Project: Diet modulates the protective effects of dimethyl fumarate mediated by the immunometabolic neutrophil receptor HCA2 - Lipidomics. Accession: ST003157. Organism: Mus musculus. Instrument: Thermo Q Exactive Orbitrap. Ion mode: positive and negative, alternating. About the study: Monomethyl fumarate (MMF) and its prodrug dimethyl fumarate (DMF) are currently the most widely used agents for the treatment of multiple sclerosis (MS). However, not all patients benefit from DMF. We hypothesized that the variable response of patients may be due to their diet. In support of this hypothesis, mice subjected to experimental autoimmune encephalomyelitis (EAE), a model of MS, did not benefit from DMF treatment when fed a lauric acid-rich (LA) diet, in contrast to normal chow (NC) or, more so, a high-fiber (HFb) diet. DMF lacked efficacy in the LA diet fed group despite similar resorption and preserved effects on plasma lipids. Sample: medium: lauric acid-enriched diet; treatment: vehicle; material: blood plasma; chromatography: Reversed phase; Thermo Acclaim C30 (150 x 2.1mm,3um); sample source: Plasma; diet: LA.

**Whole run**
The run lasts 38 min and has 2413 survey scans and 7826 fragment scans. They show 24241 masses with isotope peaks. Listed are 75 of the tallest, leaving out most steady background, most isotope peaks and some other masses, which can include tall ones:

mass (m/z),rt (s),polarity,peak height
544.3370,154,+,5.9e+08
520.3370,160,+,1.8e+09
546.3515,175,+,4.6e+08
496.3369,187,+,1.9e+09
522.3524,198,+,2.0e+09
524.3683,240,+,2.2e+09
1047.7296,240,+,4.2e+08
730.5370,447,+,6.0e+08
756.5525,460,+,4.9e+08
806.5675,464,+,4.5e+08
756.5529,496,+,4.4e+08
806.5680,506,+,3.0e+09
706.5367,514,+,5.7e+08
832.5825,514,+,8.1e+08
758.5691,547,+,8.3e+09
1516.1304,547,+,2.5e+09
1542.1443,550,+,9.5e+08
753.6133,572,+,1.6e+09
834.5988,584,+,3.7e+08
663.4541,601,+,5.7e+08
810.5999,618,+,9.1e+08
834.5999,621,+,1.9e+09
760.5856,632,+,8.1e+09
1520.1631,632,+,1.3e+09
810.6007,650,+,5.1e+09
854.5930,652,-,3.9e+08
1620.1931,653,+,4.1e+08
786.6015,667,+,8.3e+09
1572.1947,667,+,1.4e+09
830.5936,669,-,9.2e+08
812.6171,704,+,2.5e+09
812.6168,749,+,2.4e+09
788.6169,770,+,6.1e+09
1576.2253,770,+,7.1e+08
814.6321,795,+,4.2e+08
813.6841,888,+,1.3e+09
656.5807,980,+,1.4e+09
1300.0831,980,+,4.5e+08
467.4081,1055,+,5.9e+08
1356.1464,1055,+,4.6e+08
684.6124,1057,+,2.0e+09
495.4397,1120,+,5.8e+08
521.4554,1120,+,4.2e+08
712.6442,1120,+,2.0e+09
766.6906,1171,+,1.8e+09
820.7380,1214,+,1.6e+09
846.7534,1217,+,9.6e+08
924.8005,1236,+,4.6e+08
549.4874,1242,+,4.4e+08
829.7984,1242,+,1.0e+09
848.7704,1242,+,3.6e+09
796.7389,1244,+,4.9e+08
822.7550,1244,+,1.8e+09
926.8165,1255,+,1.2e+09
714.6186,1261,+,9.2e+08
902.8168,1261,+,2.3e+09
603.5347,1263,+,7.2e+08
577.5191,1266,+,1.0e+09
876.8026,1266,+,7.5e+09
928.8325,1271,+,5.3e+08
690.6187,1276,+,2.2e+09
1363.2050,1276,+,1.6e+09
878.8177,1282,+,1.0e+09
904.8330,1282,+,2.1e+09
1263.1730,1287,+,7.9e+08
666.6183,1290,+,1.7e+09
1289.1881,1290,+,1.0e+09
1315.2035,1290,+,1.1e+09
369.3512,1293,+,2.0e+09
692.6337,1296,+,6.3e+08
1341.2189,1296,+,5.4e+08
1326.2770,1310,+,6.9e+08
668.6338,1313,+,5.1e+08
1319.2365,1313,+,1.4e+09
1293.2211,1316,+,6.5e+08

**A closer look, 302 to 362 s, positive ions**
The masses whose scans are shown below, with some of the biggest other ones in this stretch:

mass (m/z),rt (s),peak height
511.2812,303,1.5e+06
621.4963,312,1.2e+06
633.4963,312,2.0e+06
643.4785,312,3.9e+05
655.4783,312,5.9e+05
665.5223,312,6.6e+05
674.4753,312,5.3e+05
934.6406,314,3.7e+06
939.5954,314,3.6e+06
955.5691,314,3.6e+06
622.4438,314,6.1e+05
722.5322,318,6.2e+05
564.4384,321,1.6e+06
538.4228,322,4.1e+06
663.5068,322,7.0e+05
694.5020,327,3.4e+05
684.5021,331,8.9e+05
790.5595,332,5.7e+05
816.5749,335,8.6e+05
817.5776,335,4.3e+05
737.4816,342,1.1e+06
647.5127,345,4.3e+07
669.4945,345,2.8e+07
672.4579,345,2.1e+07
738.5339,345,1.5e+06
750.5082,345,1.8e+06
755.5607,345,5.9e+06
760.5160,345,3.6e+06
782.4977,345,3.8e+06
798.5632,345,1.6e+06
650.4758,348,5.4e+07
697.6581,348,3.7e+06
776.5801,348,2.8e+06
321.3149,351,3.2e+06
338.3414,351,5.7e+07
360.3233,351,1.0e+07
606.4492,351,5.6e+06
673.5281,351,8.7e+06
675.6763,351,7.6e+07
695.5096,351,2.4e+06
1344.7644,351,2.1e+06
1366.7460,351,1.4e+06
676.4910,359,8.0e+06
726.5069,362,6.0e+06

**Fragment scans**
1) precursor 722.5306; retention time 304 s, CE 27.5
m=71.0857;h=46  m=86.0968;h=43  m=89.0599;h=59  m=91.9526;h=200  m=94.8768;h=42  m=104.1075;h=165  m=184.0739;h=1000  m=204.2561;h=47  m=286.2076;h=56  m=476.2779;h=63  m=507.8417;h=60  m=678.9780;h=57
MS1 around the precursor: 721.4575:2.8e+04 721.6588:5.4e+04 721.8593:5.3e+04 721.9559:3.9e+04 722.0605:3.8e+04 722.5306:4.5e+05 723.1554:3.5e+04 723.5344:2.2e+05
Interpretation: A weak lead: PC 30:0;O, C38H76NO9P, [M+H]+. This scan alone may not settle the call.
Assigned peaks:
184.0739: C5H15NO4P+
104.1075: C5H14NO+
86.0968: C5H12N+
71.0857: C5H11+

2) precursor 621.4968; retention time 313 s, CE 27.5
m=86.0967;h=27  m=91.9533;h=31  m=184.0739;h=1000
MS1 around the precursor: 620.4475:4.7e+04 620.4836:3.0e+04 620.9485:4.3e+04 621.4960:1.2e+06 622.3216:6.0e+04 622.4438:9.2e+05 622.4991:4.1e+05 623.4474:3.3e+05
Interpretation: Lipid: SM 28:0;O2 (C33H69N2O6P, [M+H]+).
Assigned peaks:
184.0739: C5H15NO4P+

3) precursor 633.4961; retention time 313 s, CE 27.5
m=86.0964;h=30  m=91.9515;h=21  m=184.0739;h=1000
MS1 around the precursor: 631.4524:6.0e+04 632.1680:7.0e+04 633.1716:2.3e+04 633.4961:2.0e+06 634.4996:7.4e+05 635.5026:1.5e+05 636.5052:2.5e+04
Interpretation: SM 29:1;O2, C34H69N2O6P, [M+H]+; sphingomyelin by its class-specific fragments.
Assigned peaks:
184.0739: C5H15NO4P+

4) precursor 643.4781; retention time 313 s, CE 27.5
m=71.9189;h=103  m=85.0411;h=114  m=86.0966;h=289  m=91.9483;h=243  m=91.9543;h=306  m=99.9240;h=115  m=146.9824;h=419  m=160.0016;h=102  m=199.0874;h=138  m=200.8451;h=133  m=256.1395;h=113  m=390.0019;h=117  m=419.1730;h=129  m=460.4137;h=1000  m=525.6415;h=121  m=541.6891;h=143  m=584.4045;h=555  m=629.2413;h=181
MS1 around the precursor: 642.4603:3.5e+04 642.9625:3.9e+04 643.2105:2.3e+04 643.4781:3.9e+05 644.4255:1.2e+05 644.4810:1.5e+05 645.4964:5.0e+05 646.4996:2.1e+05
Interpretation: Appears at about the same time as scan 2, and the two masses fit one molecule, C33H69N2O6P, as [M+H]+ there and [M+Na]+ here. Likely the lipid SM 28:0;O2 (C33H69N2O6P, [M+Na]+).
Assigned peaks:
584.4045: C30H60NNaO6P+
146.9824: C2H5NaO4P+
86.0966: C5H12N+
85.0411: C3H5N2O+

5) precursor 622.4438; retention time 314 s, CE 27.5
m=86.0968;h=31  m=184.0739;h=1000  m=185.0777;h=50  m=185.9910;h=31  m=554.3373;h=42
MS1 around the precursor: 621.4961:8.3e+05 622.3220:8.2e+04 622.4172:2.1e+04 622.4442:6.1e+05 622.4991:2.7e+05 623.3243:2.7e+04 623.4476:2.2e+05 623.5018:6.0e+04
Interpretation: PC 24:0, C32H64NO8P, [M+H]+; phosphatidylcholine by its class-specific fragments.
Assigned peaks:
184.0739: C5H15NO4P+

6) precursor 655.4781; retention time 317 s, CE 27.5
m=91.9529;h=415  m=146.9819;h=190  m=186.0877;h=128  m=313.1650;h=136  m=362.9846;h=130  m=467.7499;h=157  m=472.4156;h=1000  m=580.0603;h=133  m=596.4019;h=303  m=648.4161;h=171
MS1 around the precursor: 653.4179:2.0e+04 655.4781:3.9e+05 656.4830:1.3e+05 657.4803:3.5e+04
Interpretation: Comes out with scan 3, and together they fit one molecule, C34H69N2O6P, as [M+H]+ there and [M+Na]+ here. Likely the lipid SM 29:1;O2 (C34H69N2O6P, [M+Na]+).
Assigned peaks:
596.4019: C31H60NNaO6P+

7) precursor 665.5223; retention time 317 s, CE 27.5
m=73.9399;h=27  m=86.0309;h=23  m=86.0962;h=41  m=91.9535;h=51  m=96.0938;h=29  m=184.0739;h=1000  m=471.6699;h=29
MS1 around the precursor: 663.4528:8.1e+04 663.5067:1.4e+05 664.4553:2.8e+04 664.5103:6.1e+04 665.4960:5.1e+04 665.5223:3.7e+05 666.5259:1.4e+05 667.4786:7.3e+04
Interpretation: Likely the lipid SM 30:0;O3 (C35H73N2O7P, [M+H]+).
Assigned peaks:
184.0739: C5H15NO4P+
86.0962: C5H12N+

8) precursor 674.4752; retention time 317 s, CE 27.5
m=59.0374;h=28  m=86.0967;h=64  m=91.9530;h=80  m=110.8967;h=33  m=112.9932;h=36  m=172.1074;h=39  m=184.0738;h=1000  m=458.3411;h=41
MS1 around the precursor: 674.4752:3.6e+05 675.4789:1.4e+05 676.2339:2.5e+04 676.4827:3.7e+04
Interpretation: [M+H]+ of PC 28:2, C36H68NO8P (rule-based lipid annotation).
Assigned peaks:
458.3411: C25H49NO4P+
184.0738: C5H15NO4P+
86.0967: C5H12N+

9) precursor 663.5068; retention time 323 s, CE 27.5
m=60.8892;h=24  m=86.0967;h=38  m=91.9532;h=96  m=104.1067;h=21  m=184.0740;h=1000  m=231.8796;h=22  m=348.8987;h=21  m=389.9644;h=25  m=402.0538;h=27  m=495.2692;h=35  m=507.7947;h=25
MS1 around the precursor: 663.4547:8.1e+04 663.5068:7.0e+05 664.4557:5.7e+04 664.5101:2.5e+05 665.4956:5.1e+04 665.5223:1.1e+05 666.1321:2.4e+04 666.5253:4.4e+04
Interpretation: Likely the lipid SM 30:1;O3 (C35H71N2O7P, [M+H]+).
Assigned peaks:
184.0740: C5H15NO4P+

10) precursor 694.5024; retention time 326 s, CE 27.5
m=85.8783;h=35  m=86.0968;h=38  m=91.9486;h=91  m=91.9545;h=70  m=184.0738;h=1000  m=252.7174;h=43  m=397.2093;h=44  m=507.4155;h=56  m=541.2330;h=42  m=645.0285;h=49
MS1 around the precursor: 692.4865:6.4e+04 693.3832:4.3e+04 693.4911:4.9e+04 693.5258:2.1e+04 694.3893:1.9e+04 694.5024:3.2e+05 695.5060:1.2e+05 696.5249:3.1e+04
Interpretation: Likely formula C36H72NO9P ([M+H]+, ion C36H73NO9P+). Likely class: Glycerophospholipids.
Assigned peaks:
184.0738: C5H15NO4P+

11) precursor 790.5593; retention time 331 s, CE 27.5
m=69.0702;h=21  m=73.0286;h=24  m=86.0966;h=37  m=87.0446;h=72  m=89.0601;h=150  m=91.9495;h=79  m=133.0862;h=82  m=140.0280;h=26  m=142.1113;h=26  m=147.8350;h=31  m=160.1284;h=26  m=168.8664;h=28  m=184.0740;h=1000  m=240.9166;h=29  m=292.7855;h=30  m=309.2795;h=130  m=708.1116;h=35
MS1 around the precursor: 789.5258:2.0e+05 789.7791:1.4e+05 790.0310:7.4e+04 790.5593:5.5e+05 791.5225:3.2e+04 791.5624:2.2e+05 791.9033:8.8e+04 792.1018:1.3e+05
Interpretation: Tentative composition C42H81NO10P+. Likely class: Glycerophospholipids.
Assigned peaks:
309.2795: C20H37O2+
184.0740: C5H15NO4P+
87.0446: C4H7O2+

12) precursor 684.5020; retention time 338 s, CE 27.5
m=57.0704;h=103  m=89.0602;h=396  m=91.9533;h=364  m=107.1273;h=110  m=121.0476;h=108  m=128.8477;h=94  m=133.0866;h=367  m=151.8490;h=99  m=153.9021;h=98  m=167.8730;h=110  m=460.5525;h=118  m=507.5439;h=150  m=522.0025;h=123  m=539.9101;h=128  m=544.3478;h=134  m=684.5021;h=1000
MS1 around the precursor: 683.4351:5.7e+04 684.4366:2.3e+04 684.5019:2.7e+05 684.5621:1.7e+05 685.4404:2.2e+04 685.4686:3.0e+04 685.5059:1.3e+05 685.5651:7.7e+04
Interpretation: Fragments with one fitting formula: 89.0602 C4H9O2+, 57.0704 C4H9+.

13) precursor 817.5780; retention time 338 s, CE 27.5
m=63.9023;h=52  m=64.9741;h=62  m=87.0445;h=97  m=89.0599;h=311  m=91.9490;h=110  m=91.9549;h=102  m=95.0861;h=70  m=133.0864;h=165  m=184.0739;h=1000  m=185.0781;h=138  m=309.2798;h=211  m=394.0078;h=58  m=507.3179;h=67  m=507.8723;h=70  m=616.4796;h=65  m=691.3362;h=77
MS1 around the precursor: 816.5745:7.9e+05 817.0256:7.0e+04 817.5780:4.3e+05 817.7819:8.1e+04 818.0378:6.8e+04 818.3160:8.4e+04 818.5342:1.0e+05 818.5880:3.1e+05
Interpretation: Fragments with one fitting formula: 95.0861 C7H11+, 89.0599 C4H9O2+, 87.0445 C4H7O2+.

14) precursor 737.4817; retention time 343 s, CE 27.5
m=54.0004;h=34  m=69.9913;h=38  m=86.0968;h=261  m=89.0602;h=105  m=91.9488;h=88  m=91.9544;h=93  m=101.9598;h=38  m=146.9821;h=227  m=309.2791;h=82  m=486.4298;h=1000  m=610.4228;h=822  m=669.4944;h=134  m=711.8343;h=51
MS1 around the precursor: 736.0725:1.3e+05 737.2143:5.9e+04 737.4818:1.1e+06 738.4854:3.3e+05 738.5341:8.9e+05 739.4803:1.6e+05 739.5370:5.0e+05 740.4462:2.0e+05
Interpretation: Fragments with one fitting formula: 89.0602 C4H9O2+, 86.0968 C5H12N+.

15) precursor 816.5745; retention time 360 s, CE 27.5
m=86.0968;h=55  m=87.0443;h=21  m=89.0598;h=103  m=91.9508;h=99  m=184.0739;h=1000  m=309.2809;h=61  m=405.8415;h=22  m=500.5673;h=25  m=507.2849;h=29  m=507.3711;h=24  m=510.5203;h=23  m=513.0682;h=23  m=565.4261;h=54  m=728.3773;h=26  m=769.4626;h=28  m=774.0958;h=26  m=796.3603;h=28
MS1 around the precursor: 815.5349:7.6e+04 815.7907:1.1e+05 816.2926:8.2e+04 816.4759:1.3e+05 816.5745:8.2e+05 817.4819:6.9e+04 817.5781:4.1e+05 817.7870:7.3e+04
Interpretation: Fragments with one fitting formula: 89.0598 C4H9O2+, 86.0968 C5H12N+.

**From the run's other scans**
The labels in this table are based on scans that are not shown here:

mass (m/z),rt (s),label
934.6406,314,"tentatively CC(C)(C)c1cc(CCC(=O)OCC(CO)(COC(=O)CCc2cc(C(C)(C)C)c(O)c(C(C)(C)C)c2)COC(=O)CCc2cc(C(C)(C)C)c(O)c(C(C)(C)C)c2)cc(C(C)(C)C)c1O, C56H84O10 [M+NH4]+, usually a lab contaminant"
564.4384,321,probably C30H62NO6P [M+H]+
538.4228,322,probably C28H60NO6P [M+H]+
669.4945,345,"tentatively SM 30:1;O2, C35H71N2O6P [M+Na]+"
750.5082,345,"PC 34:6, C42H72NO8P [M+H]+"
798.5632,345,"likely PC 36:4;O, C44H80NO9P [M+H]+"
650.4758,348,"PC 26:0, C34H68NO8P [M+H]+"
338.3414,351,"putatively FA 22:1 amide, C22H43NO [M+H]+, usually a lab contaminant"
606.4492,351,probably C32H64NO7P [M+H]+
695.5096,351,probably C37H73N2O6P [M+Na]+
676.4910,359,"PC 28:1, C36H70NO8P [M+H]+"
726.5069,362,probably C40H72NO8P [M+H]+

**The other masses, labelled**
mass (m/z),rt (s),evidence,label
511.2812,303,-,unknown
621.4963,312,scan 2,"SM 28:0;O2, C33H69N2O6P [M+H]+"
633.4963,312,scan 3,"SM 29:1;O2, C34H69N2O6P [M+H]+"
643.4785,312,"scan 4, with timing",probably [M+Na]+ of the molecule that gives 621.4963 (SM 28:0;O2)
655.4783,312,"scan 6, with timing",probably [M+Na]+ of the molecule that gives 633.4963 (SM 29:1;O2)
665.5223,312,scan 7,"likely SM 30:0;O3, C35H73N2O7P [M+H]+"
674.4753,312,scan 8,"PC 28:2, C36H68NO8P [M+H]+"
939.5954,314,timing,"probably [M+Na]+ of the molecule that gives 934.6406 (C56H84O10), usually a lab contaminant"
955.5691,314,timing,"probably [M+K]+ of the molecule that gives 934.6406 (C56H84O10), usually a lab contaminant"
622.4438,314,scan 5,"PC 24:0, C32H64NO8P [M+H]+"
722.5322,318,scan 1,"tentatively PC 30:0;O, C38H76NO9P [M+H]+"
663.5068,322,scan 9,"likely SM 30:1;O3, C35H71N2O7P [M+H]+"
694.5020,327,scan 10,probably C36H72NO9P [M+H]+
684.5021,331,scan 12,unknown
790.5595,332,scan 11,tentatively C42H81NO10P+
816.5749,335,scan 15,unknown
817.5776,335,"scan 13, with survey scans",probably an isotope peak of 816.5749
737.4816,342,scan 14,unknown
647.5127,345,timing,probably [M+H]+ of the molecule that gives 669.4945 (tentatively SM 30:1;O2)
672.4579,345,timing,probably [M+Na]+ of the molecule that gives 650.4758 (PC 26:0)
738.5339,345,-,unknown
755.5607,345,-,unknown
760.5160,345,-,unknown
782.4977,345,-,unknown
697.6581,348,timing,"probably [2M+Na]+ of the molecule that gives 338.3414 (putatively FA 22:1 amide), usually a lab contaminant"
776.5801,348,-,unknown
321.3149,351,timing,"probably [M+H-NH3]+ of the molecule that gives 338.3414 (putatively FA 22:1 amide), usually a lab contaminant"
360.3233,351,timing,"probably [M+Na]+ of the molecule that gives 338.3414 (putatively FA 22:1 amide), usually a lab contaminant"
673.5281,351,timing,probably [M+H]+ of the molecule that gives 695.5096 (C37H73N2O6P)
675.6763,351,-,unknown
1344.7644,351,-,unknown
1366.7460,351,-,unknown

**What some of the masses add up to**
- At 312 s, 2 masses probably come from one molecule, SM 29:1;O2 (C34H69N2O6P): 633.4963 [M+H]+ and 655.4783 [M+Na]+.
- At 312 s, 2 masses probably come from one molecule, SM 28:0;O2 (C33H69N2O6P): 621.4963 [M+H]+ and 643.4785 [M+Na]+.
- At 314 s, 3 masses probably come from one molecule, tentatively CC(C)(C)c1cc(CCC(=O)OCC(CO)(COC(=O)CCc2cc(C(C)(C)C)c(O)c(C(C)(C)C)c2)COC(=O)CCc2cc(C(C)(C)C)c(O)c(C(C)(C)C)c2)cc(C(C)(C)C)c1O (C56H84O10), usually a lab contaminant: 934.6406 [M+NH4]+, 939.5954 [M+Na]+ and 955.5691 [M+K]+.
- At 345 s, 2 masses probably come from one molecule, tentatively SM 30:1;O2 (C35H71N2O6P): 669.4945 [M+Na]+ and 647.5127 [M+H]+.
- At 348 s, 2 masses probably come from one molecule, PC 26:0 (C34H68NO8P): 650.4758 [M+H]+ and 672.4579 [M+Na]+.
- At 351 s, 4 masses probably come from one molecule, putatively FA 22:1 amide (C22H43NO), usually a lab contaminant: 338.3414 [M+H]+, 360.3233 [M+Na]+, 697.6581 [2M+Na]+ and 321.3149 [M+H-NH3]+.
- At 351 s, 2 masses probably come from one molecule, C37H73N2O6P: 695.5096 [M+Na]+ and 673.5281 [M+H]+.